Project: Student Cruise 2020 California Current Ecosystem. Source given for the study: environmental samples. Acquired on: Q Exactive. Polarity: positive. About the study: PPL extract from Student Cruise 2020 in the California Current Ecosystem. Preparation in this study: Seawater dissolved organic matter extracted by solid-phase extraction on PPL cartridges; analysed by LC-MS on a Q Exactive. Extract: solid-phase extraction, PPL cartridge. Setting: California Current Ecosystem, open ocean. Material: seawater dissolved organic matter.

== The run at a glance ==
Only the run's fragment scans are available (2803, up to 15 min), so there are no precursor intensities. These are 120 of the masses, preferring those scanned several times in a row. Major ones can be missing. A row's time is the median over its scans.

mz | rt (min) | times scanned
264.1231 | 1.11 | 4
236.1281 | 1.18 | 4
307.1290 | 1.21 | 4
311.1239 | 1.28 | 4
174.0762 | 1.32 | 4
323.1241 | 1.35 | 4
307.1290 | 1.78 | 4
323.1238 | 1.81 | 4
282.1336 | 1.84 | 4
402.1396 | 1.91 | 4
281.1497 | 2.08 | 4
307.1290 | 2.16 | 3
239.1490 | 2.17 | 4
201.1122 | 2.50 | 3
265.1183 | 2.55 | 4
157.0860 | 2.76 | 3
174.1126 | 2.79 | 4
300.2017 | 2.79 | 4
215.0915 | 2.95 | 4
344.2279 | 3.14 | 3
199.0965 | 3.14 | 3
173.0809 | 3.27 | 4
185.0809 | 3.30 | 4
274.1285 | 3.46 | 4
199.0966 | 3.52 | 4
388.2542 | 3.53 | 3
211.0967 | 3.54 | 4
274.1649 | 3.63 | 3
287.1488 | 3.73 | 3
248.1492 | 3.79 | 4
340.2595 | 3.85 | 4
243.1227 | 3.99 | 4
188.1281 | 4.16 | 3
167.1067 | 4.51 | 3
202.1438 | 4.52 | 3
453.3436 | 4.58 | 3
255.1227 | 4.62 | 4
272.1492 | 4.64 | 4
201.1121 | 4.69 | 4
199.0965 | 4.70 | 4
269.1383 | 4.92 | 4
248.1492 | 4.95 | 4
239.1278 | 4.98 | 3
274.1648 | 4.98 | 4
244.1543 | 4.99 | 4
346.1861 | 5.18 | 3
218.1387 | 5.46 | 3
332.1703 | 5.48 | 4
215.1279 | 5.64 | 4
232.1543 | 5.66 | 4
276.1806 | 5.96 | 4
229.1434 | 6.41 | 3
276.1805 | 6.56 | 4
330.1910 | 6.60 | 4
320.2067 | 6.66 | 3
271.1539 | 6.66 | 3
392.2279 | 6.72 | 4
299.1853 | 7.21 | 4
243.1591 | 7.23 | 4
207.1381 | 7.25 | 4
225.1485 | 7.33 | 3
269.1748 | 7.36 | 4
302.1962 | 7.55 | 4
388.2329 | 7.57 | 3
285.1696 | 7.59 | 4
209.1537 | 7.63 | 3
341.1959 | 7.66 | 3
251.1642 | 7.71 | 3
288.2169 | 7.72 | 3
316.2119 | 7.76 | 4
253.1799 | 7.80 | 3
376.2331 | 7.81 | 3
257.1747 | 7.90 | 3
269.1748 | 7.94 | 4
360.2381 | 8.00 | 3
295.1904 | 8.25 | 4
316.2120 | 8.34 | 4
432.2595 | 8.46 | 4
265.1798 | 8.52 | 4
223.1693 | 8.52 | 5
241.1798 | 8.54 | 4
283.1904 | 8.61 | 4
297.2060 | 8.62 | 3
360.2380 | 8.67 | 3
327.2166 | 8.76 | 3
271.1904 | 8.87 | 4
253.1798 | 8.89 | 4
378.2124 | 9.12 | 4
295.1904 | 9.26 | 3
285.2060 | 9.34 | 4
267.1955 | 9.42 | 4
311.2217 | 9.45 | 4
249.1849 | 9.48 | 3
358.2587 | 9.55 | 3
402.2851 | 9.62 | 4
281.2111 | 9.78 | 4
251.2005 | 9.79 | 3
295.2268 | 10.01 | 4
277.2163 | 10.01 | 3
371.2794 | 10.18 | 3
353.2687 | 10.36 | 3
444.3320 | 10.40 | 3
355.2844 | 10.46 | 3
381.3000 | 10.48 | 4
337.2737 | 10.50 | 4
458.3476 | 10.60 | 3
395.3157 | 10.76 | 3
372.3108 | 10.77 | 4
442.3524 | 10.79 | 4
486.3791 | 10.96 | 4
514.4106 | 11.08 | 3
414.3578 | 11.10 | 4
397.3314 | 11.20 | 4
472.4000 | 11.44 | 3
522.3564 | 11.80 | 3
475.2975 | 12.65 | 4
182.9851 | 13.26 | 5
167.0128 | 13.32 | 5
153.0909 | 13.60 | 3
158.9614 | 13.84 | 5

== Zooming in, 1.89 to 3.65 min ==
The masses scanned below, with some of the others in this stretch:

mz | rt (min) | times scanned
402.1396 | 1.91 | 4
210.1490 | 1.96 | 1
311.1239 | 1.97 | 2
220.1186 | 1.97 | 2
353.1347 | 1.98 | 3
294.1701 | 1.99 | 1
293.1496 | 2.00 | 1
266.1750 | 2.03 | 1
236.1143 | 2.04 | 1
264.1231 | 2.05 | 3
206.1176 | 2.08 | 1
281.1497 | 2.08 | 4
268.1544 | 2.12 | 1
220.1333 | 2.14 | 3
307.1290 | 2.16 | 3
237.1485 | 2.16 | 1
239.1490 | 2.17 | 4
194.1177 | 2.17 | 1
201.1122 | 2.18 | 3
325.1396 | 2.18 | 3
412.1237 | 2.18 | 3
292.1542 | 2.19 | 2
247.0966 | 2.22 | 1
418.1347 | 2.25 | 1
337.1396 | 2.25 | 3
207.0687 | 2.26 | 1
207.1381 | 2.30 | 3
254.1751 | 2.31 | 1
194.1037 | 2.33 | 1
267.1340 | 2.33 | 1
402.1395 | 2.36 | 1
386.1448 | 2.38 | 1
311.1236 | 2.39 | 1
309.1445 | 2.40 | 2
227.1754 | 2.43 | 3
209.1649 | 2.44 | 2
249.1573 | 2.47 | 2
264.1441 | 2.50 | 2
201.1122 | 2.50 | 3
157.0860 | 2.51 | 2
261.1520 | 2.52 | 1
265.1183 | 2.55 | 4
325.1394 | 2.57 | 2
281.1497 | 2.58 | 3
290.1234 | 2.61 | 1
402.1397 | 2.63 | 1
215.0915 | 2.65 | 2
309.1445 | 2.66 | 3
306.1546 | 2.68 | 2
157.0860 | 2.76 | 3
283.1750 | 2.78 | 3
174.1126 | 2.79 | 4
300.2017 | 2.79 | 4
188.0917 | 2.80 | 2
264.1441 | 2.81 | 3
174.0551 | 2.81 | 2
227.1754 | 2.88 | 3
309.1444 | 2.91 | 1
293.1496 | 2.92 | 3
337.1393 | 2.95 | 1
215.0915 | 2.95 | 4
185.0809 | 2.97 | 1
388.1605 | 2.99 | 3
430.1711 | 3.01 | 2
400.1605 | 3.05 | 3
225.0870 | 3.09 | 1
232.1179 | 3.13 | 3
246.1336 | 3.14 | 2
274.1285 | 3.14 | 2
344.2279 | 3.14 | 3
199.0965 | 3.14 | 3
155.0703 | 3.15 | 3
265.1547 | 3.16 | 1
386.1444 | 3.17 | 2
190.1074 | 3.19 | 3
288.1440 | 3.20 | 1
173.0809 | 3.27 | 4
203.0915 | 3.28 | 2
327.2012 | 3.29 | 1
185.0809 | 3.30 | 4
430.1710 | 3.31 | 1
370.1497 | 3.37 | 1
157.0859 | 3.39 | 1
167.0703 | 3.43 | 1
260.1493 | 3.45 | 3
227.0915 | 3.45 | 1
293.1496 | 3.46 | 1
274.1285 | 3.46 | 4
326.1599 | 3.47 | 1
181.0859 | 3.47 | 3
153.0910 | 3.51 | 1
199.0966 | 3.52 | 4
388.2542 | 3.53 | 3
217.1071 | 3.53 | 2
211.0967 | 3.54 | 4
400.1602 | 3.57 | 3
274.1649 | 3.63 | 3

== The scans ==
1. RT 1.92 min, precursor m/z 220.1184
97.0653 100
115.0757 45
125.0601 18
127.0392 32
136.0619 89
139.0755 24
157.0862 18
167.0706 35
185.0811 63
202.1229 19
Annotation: Best ion formula, uncertain: C9H18NO5+. (p = 0.80).
Annotated peaks:
- m/z 97.0653 C6H9O+
- m/z 115.0757 C6H11O2+
- m/z 125.0601 C7H9O2+
- m/z 127.0392 C6H7O3+
- m/z 157.0862 C8H13O3+ (CH5NO2 lost)
- m/z 167.0706 C9H11O3+ (2 H2O + NH3 lost)
- m/z 185.0811 C9H13O4+ (H2O + NH3 lost)

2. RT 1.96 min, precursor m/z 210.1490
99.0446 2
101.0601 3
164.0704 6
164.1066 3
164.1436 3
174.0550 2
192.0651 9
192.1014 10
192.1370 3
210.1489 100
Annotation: Ion C12H20NO2+, likely [M+H]+ of C12H19NO2; structure open.

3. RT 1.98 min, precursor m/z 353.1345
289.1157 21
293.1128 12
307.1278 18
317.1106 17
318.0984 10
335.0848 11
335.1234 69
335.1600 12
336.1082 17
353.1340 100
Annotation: Best ion formula, uncertain: C16H21N2O7+. This scan alone may not settle the call.

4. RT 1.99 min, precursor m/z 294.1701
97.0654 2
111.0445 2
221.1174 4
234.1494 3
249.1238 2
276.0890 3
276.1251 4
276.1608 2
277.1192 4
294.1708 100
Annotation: Best ion formula, uncertain: C16H24NO4+. (p = 0.89).
Annotated peaks:
- m/z 97.0654 C6H9O+
- m/z 111.0445 C6H7O2+
- m/z 221.1174 C13H17O3+ (C3H7NO lost)
- m/z 234.1494 C14H20NO2+ (C2H4O2 lost)
- m/z 276.1608 C16H22NO3+ (H2O lost)
- m/z 294.1708 C16H24NO4+ (precursor)

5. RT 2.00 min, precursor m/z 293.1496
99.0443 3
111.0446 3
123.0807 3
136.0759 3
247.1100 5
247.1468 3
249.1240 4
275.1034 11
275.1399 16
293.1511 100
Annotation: Ion C15H21N2O4+, likely [M+H]+ of C15H20N2O4; structure open. (p = 0.71).
Annotated peaks:
- m/z 99.0443 C5H7O2+
- m/z 111.0446 C6H7O2+
- m/z 136.0759 C8H10NO+
- m/z 249.1240 C13H17N2O3+ (C2H4O lost)
- m/z 275.1399 C15H19N2O3+ (H2O lost)
- m/z 293.1511 C15H21N2O4+ (precursor)

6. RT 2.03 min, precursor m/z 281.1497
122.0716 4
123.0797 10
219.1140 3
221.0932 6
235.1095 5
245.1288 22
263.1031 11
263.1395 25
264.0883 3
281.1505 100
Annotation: Composition C14H21N2O4+; not identified further. This scan alone may not settle the call. (p = 0.98).
Annotated peaks:
- m/z 219.1140 C12H15N2O2+ (C2H6O2 lost)
- m/z 221.0932 C11H13N2O3+ (C3H8O lost)
- m/z 245.1288 C14H17N2O2+ (2 H2O lost)
- m/z 263.1395 C14H19N2O3+ (H2O lost)
- m/z 281.1505 C14H21N2O4+ (precursor)

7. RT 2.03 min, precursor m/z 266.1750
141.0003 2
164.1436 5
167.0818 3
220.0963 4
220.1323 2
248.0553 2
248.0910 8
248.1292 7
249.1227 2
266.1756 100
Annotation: Composition C15H24NO3+; not identified further.

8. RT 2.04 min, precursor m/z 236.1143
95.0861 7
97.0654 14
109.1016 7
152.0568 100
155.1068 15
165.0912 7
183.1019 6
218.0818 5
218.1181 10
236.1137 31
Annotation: By mass alone: 155.1068 C9H15O2+, 97.0654 C6H9O+.

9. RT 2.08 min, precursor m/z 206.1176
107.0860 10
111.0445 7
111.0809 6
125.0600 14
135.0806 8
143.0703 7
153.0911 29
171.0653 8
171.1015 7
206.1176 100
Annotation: Best ion formula, uncertain: C12H16NO2+. (p = 0.79).
Annotated peaks:
- m/z 107.0860 C8H11+ (C4H5NO2 lost)
- m/z 111.0445 C6H7O2+ (C6H9N lost)
- m/z 111.0809 C7H11O+ (C5H5NO lost)
- m/z 125.0600 C7H9O2+ (C5H7N lost)
- m/z 135.0806 C9H11O+ (C3H5NO lost)
- m/z 153.0911 C9H13O2+ (C3H3N lost)
- m/z 206.1176 C12H16NO2+ (precursor)

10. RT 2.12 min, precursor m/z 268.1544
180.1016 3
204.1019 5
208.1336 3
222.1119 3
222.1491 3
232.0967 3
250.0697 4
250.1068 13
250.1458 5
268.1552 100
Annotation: Composition C14H22NO4+; not identified further.

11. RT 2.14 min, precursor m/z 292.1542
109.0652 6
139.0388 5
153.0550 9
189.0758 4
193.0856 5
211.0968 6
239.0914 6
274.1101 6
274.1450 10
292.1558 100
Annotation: Ion C16H22NO4+, likely [M+H]+ of C16H21NO4; structure open. (p = 0.78).
Annotated peaks:
- m/z 109.0652 C7H9O+
- m/z 139.0388 C7H7O3+
- m/z 153.0550 C8H9O3+
- m/z 193.0856 C11H13O3+ (C5H9NO lost)
- m/z 211.0968 C11H15O4+ (C5H7N lost)
- m/z 274.1450 C16H20NO3+ (H2O lost)
- m/z 292.1558 C16H22NO4+ (precursor)

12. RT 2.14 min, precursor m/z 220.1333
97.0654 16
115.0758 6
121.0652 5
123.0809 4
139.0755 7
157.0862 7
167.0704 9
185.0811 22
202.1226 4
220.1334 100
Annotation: Composition C13H18NO2+; not identified further. (p = 0.96).
Annotated peaks:
- m/z 97.0654 C6H9O+
- m/z 115.0758 C6H11O2+
- m/z 121.0652 C8H9O+ (C5H9NO lost)
- m/z 202.1226 C13H16NO+ (H2O lost)
- m/z 220.1334 C13H18NO2+ (precursor)

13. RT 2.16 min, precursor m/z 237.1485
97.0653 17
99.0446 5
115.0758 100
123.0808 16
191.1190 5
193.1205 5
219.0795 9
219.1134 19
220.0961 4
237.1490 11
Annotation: Ion C14H21O3+, likely [M+H]+ of C14H20O3; structure open. (p = 0.83).
Annotated peaks:
- m/z 97.0653 C6H9O+
- m/z 99.0446 C5H7O2+
- m/z 115.0758 C6H11O2+
- m/z 237.1490 C14H21O3+ (precursor)

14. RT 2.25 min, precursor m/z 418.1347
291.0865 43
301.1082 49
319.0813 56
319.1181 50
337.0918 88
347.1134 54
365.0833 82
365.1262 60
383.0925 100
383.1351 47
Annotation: Best ion formula, uncertain: C17H24NO11+. (p = 0.85).
Annotated peaks:
- m/z 291.0865 C15H15O6+
- m/z 319.0813 C16H15O7+
- m/z 337.0918 C16H17O8+

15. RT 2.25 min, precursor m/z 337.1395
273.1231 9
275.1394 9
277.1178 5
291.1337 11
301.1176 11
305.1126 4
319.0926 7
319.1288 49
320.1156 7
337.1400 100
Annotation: Ion C16H21N2O6+, likely [M+H]+ of C16H20N2O6; structure open.

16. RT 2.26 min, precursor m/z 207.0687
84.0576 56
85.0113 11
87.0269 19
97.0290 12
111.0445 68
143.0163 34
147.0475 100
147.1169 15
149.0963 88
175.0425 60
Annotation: Ion C8H15O4S+, likely [M+H]+ of C8H14O4S; structure open. (p = 0.85).
Annotated peaks:
- m/z 85.0113 C4H5S+
- m/z 87.0269 C4H7S+
- m/z 97.0290 C5H5O2+
- m/z 111.0445 C6H7O2+
- m/z 143.0163 C6H7O2S+
- m/z 147.0475 C6H11O2S+ (C2H4O2 lost)
- m/z 175.0425 C7H11O3S+ (CH4O lost)

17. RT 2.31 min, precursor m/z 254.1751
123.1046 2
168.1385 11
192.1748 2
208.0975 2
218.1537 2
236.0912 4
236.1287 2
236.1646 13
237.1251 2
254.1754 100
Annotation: Best ion formula, uncertain: C14H24NO3+. (p = 0.89).
Annotated peaks:
- m/z 168.1385 C10H18NO+ (C4H6O2 lost)
- m/z 192.1748 C13H22N+ (CH2O3 lost)
- m/z 218.1537 C14H20NO+ (2 H2O lost)
- m/z 236.1646 C14H22NO2+ (H2O lost)
- m/z 254.1754 C14H24NO3+ (precursor)

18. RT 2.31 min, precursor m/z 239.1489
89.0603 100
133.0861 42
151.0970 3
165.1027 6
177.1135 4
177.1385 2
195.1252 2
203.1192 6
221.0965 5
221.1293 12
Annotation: Likely pentaethylene glycol, OCCOCCOCCOCCOCCO (C10H22O6, [M+H]+). (p = 0.73). Class: Organooxygen compounds.
Possible structures for C10H22O6 [M+H]+ (probability):
- 73% pentaethylene glycol, OCCOCCOCCOCCOCCO
- 27% other
Annotated peaks:
- m/z 89.0603 C4H9O2+

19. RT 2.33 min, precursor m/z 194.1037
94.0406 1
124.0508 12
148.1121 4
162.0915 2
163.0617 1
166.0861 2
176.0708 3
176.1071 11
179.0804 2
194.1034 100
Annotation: Ion C8H12N5O+, likely [M+H]+ of C8H11N5O; structure open. (p = 0.71).
Annotated peaks:
- m/z 94.0406 C4H4N3+
- m/z 124.0508 C5H6N3O+ (C3H6N2 lost)
- m/z 163.0617 C7H7N4O+ (CH5N lost)
- m/z 166.0861 C7H10N4O+•
- m/z 176.0708 C8H8N4O+•
- m/z 179.0804 C7H9N5O+•
- m/z 194.1034 C8H12N5O+ (precursor)

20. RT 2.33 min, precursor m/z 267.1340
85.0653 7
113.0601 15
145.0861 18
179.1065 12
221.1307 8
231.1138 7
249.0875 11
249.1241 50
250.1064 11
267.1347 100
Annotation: Best ion formula, uncertain: C13H19N2O4+. (p = 0.84).
Annotated peaks:
- m/z 85.0653 C5H9O+
- m/z 113.0601 C6H9O2+
- m/z 145.0861 C7H13O3+
- m/z 179.1065 C11H15O2+ (C2H4N2O2 lost)
- m/z 231.1138 C13H15N2O2+ (2 H2O lost)
- m/z 249.1241 C13H17N2O3+ (H2O lost)
- m/z 267.1347 C13H19N2O4+ (precursor)

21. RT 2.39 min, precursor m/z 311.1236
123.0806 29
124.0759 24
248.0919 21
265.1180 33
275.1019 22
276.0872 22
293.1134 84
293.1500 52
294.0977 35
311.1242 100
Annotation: Ion C14H19N2O6+, likely [M+H]+ of C14H18N2O6; structure open. (p = 0.85).
Annotated peaks:
- m/z 124.0759 C7H10NO+
- m/z 248.0919 C13H14NO4+ (CH5NO2 lost)
- m/z 276.0872 C14H14NO5+ (H2O + NH3 lost)
- m/z 293.1134 C14H17N2O5+ (H2O lost)
- m/z 294.0977 C14H16NO6+ (NH3 lost)
- m/z 311.1242 C14H19N2O6+ (precursor)

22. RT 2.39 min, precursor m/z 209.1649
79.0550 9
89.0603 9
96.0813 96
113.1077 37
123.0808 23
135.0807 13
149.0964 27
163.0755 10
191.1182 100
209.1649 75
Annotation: Best ion formula, uncertain: C12H21N2O+. This scan alone may not settle the call. (p = 0.87).
Annotated peaks:
- m/z 79.0550 C6H7+
- m/z 96.0813 C6H10N+
- m/z 113.1077 C6H13N2+ (C6H8O lost)
- m/z 135.0807 C9H11O+ (C3H10N2 lost)
- m/z 149.0964 C10H13O+ (C2H8N2 lost)
- m/z 209.1649 C12H21N2O+ (precursor)

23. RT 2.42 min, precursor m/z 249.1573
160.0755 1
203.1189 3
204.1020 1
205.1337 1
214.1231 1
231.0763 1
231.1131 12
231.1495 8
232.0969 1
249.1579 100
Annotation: Composition C12H22N2NaO2+; not identified further. This ion alone may not settle the call.

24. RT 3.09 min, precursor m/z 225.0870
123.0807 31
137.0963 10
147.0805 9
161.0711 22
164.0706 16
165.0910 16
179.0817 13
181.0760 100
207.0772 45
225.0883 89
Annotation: Ion C10H13N2O4+, likely [M+H]+ of C10H12N2O4; structure open. (p = 0.90).
Annotated peaks:
- m/z 161.0711 C9H9N2O+ (CH2O2 + H2O lost)
- m/z 164.0706 C9H10NO2+ (CH3NO2 lost)
- m/z 179.0817 C9H11N2O2+ (CH2O2 lost)
- m/z 207.0772 C10H11N2O3+ (H2O lost)
- m/z 225.0883 C10H13N2O4+ (precursor)

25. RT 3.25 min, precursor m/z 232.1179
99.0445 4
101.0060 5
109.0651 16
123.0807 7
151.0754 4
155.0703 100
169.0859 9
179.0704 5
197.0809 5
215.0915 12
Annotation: Ion C10H18NO5+, likely [M+NH4]+ of C10H14O5; structure open. (p = 0.95).
Annotated peaks:
- m/z 109.0651 C7H9O+
- m/z 155.0703 C8H11O3+ (C2H7NO2 lost)
- m/z 169.0859 C9H13O3+ (CH5NO2 lost)
- m/z 179.0704 C10H11O3+ (2 H2O + NH3 lost)
- m/z 197.0809 C10H13O4+ (H2O + NH3 lost)
- m/z 215.0915 C10H15O5+ (NH3 lost)

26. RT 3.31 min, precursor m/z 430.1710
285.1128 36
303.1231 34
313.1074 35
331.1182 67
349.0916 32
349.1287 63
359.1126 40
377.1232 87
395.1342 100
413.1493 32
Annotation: Ion C19H28NO10+, likely [M+NH4]+ of C19H24O10; structure open. (p = 0.98).
Annotated peaks:
- m/z 285.1128 C17H17O4+
- m/z 303.1231 C17H19O5+
- m/z 313.1074 C18H17O5+
- m/z 331.1182 C18H19O6+
- m/z 349.1287 C18H21O7+
- m/z 359.1126 C19H19O7+
- m/z 377.1232 C19H21O8+ (2 H2O + NH3 lost)
- m/z 395.1342 C19H23O9+ (H2O + NH3 lost)

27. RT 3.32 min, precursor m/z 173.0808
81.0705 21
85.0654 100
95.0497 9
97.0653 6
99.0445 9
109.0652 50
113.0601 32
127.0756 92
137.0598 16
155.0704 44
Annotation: Ion C8H13O4+, likely [M+H]+ of C8H12O4; structure open. (p = 0.93).
Annotated peaks:
- m/z 81.0705 C6H9+ (C2H4O4 lost)
- m/z 85.0654 C5H9O+ (C3H4O3 lost)
- m/z 95.0497 C6H7O+ (C2H6O3 lost)
- m/z 97.0653 C6H9O+ (C2H4O3 lost)
- m/z 99.0445 C5H7O2+ (C3H6O2 lost)
- m/z 109.0652 C7H9O+ (CH2O2 + H2O lost)
- m/z 113.0601 C6H9O2+ (C2H4O2 lost)
- m/z 127.0756 C7H11O2+ (CH2O2 lost)
- m/z 137.0598 C8H9O2+ (2 H2O lost)
- m/z 155.0704 C8H11O3+ (H2O lost)

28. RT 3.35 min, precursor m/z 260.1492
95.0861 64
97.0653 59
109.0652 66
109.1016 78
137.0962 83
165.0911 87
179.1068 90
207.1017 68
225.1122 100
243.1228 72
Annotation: Composition C12H22NO5+; not identified further. (p = 1.00).
Annotated peaks:
- m/z 95.0861 C7H11+
- m/z 97.0653 C6H9O+
- m/z 109.0652 C7H9O+
- m/z 109.1016 C8H13+
- m/z 165.0911 C10H13O2+
- m/z 179.1068 C11H15O2+
- m/z 207.1017 C12H15O3+ (2 H2O + NH3 lost)
- m/z 225.1122 C12H17O4+ (H2O + NH3 lost)
- m/z 243.1228 C12H19O5+ (NH3 lost)

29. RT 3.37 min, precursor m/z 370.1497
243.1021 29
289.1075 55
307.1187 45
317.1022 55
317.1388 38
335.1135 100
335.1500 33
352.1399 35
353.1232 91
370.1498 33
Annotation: Composition C17H24NO8+; not identified further. (p = 1.00).
Annotated peaks:
- m/z 243.1021 C15H15O3+
- m/z 289.1075 C16H17O5+
- m/z 307.1187 C16H19O6+ (CH5NO2 lost)
- m/z 317.1022 C17H17O6+ (2 H2O + NH3 lost)
- m/z 335.1135 C17H19O7+ (H2O + NH3 lost)
- m/z 352.1399 C17H22NO7+ (H2O lost)
- m/z 353.1232 C17H21O8+ (NH3 lost)
- m/z 370.1498 C17H24NO8+ (precursor)

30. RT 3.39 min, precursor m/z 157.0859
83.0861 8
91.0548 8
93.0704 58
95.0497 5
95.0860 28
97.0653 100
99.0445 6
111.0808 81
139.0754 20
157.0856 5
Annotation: Composition C8H13O3+; not identified further. (p = 1.00). Class: Lactones.
Annotated peaks:
- m/z 83.0861 C6H11+ (C2H2O3 lost)
- m/z 91.0548 C7H7+
- m/z 93.0704 C7H9+ (CH2O2 + H2O lost)
- m/z 95.0497 C6H7O+ (C2H6O2 lost)
- m/z 95.0860 C7H11+ (CH2O3 lost)
- m/z 97.0653 C6H9O+ (C2H4O2 lost)
- m/z 99.0445 C5H7O2+ (C3H6O lost)
- m/z 111.0808 C7H11O+ (CH2O2 lost)
- m/z 157.0856 C8H13O3+ (precursor)

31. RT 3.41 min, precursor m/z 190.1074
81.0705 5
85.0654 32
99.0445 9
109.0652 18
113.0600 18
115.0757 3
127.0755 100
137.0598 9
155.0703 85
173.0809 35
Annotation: Composition C8H16NO4+; not identified further. (p = 1.00).
Annotated peaks:
- m/z 81.0705 C6H9+
- m/z 85.0654 C5H9O+
- m/z 99.0445 C5H7O2+ (C3H9NO2 lost)
- m/z 109.0652 C7H9O+
- m/z 113.0600 C6H9O2+ (C2H7NO2 lost)
- m/z 127.0755 C7H11O2+ (CH5NO2 lost)
- m/z 137.0598 C8H9O2+ (2 H2O + NH3 lost)
- m/z 155.0703 C8H11O3+ (H2O + NH3 lost)
- m/z 173.0809 C8H13O4+ (NH3 lost)

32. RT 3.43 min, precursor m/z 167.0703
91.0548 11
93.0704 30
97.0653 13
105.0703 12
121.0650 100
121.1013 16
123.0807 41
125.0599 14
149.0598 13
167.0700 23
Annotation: Composition C9H11O3+; not identified further. (p = 1.00).
Annotated peaks:
- m/z 91.0548 C7H7+ (C2H4O3 lost)
- m/z 93.0704 C7H9+ (C2H2O3 lost)
- m/z 97.0653 C6H9O+ (C3H2O2 lost)
- m/z 105.0703 C8H9+ (CH2O3 lost)
- m/z 121.0650 C8H9O+ (CH2O2 lost)
- m/z 125.0599 C7H9O2+ (C2H2O lost)
- m/z 149.0598 C9H9O2+ (H2O lost)
- m/z 167.0700 C9H11O3+ (precursor)

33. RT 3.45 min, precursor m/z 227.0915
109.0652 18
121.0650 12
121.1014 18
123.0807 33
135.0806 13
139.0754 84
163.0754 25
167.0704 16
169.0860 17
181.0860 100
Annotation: Level 4: C11H14O5 | [M+H]+.
Annotated peaks:
- m/z 109.0652 C7H9O+
- m/z 121.0650 C8H9O+
- m/z 135.0806 C9H11O+ (C2H4O4 lost)
- m/z 163.0754 C10H11O2+ (CH2O2 + H2O lost)
- m/z 167.0704 C9H11O3+ (C2H4O2 lost)
- m/z 169.0860 C9H13O3+ (C2H2O2 lost)
- m/z 181.0860 C10H13O3+ (CH2O2 lost)

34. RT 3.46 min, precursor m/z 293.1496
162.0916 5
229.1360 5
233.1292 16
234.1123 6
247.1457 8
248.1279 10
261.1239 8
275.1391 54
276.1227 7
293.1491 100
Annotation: Composition C15H21N2O4+; not identified further. (p = 1.00).
Annotated peaks:
- m/z 162.0916 C10H12NO+
- m/z 233.1292 C13H17N2O2+ (C2H4O2 lost)
- m/z 234.1123 C13H16NO3+ (C2H5NO lost)
- m/z 247.1457 C14H19N2O2+ (CH2O2 lost)
- m/z 248.1279 C14H18NO3+ (CH3NO lost)
- m/z 261.1239 C14H17N2O3+ (CH4O lost)
- m/z 275.1391 C15H19N2O3+ (H2O lost)
- m/z 293.1491 C15H21N2O4+ (precursor)

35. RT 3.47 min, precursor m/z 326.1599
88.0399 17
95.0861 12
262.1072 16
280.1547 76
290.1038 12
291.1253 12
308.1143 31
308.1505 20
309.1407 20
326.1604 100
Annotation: Ion C16H24NO6+, likely [M+H]+ of C16H23NO6; structure open. (p = 0.95).
Annotated peaks:
- m/z 88.0399 C3H6NO2+
- m/z 95.0861 C7H11+
- m/z 262.1072 C14H16NO4+
- m/z 280.1547 C15H22NO4+ (CH2O2 lost)
- m/z 308.1505 C16H22NO5+ (H2O lost)
- m/z 326.1604 C16H24NO6+ (precursor)

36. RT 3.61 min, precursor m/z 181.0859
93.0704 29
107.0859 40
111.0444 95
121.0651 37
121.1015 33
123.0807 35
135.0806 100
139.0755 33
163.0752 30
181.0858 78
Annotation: Composition C10H13O3+; not identified further. (p = 1.00).
Annotated peaks:
- m/z 93.0704 C7H9+ (C3H4O3 lost)
- m/z 107.0859 C8H11+ (C2H2O3 lost)
- m/z 111.0444 C6H7O2+ (C4H6O lost)
- m/z 121.0651 C8H9O+ (C2H4O2 lost)
- m/z 135.0806 C9H11O+ (CH2O2 lost)
- m/z 163.0752 C10H11O2+ (H2O lost)
- m/z 181.0858 C10H13O3+ (precursor)

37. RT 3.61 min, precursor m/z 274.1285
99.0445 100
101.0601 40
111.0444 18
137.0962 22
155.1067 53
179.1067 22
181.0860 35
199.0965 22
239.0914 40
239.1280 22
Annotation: Composition C12H20NO6+; not identified further. (p = 0.99).
Annotated peaks:
- m/z 99.0445 C5H7O2+
- m/z 101.0601 C5H9O2+
- m/z 111.0444 C6H7O2+
- m/z 155.1067 C9H15O2+
- m/z 179.1067 C11H15O2+ (CH5NO4 lost)
- m/z 181.0860 C10H13O3+ (C2H7NO3 lost)
- m/z 199.0965 C10H15O4+ (C2H5NO2 lost)
- m/z 239.0914 C12H15O5+ (H2O + NH3 lost)

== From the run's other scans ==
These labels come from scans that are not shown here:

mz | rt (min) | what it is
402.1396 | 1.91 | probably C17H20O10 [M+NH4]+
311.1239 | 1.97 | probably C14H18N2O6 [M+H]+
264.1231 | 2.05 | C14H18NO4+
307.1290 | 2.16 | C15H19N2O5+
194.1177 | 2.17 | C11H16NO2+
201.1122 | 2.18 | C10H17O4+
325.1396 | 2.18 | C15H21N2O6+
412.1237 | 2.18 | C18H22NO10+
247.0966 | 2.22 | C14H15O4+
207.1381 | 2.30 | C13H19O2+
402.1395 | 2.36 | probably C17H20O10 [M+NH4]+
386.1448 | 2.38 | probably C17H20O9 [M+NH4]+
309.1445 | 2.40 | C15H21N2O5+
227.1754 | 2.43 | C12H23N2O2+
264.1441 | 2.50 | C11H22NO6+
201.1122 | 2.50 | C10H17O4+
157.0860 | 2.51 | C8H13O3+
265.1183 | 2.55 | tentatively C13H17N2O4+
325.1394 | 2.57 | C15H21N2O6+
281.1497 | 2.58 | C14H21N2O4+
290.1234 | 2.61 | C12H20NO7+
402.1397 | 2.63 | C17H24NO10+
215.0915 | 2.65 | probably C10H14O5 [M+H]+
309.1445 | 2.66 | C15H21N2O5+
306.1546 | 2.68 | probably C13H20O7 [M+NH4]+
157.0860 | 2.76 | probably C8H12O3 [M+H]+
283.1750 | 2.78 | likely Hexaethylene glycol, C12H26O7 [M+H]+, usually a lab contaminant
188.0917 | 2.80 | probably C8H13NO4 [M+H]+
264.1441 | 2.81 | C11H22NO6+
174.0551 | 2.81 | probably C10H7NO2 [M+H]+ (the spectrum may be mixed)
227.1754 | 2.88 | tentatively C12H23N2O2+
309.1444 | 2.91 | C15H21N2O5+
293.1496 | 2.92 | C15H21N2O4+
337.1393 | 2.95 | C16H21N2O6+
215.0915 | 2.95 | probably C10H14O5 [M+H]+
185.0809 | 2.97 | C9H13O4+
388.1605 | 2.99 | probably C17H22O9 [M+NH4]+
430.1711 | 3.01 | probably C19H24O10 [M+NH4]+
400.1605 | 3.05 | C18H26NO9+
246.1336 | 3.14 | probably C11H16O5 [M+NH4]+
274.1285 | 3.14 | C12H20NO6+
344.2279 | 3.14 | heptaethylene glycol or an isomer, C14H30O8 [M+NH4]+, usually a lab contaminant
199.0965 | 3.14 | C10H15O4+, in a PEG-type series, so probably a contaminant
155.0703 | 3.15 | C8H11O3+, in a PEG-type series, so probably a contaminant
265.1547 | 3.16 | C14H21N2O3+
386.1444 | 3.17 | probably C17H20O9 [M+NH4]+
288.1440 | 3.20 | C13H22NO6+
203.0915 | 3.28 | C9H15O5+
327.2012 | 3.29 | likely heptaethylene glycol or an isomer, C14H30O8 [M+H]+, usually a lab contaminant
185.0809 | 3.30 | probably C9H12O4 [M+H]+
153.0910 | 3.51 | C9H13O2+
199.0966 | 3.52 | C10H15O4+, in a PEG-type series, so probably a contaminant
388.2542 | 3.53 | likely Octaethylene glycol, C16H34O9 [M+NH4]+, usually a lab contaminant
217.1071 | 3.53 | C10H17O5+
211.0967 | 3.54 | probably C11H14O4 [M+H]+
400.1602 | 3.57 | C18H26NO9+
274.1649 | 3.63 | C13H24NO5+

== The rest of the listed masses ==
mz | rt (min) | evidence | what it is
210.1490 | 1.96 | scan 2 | probably C12H19NO2 [M+H]+
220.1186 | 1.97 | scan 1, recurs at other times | tentatively C9H18NO5+ (perhaps background, or a peak's tail)
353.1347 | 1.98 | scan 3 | tentatively C16H21N2O7+
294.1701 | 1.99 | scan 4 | tentatively C16H24NO4+
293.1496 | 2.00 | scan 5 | probably C15H20N2O4 [M+H]+
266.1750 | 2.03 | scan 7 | probably C15H24NO3+
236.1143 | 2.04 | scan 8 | unknown
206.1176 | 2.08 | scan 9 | tentatively C12H16NO2+
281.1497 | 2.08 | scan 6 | probably C14H21N2O4+
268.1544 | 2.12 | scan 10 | probably C14H22NO4+
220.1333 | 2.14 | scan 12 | C13H18NO2+
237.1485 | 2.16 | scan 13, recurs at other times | probably C14H20O3 [M+H]+ (perhaps background, or a peak's tail)
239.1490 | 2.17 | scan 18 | likely pentaethylene glycol, C10H22O6 [M+H]+, usually a lab contaminant
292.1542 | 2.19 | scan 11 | probably C16H21NO4 [M+H]+
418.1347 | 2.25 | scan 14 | tentatively C17H24NO11+
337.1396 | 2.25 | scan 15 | probably C16H20N2O6 [M+H]+
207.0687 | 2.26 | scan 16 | probably C8H14O4S [M+H]+
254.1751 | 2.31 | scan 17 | tentatively C14H24NO3+
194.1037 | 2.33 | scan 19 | probably C8H11N5O [M+H]+
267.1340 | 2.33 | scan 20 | tentatively C13H19N2O4+
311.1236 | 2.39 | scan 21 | probably C14H18N2O6 [M+H]+
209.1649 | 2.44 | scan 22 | tentatively C12H21N2O+
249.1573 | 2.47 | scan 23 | probably C12H22N2NaO2+
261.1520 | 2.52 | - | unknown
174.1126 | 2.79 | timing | probably [M+NH4]+ of the molecule that gives 157.0860 (C8H12O3)
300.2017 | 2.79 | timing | probably [M+NH4]+ of the molecule that gives 283.1750 (likely Hexaethylene glycol), usually a lab contaminant
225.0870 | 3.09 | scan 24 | probably C10H12N2O4 [M+H]+
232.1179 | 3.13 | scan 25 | probably C10H14O5 [M+NH4]+
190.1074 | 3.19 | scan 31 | C8H16NO4+
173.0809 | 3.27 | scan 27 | probably C8H12O4 [M+H]+
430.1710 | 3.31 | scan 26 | probably C19H24O10 [M+NH4]+
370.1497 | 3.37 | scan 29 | C17H24NO8+
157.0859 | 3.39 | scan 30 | C8H13O3+
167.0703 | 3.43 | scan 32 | C9H11O3+
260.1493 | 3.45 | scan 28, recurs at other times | C12H22NO5+ (perhaps background, or a peak's tail)
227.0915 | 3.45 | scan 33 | probably C11H14O5 [M+H]+
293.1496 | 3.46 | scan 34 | C15H21N2O4+
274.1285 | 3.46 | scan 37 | C12H20NO6+
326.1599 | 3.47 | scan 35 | probably C16H23NO6 [M+H]+
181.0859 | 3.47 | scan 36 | C10H13O3+

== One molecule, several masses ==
- At 2.76 min, 2 masses probably come from one molecule, C8H12O3: 157.0860 [M+H]+ and 174.1126 [M+NH4]+.
- At 2.78 min, 2 masses probably come from one molecule, likely Hexaethylene glycol (C12H26O7), usually a lab contaminant: 283.1750 [M+H]+ and 300.2017 [M+NH4]+.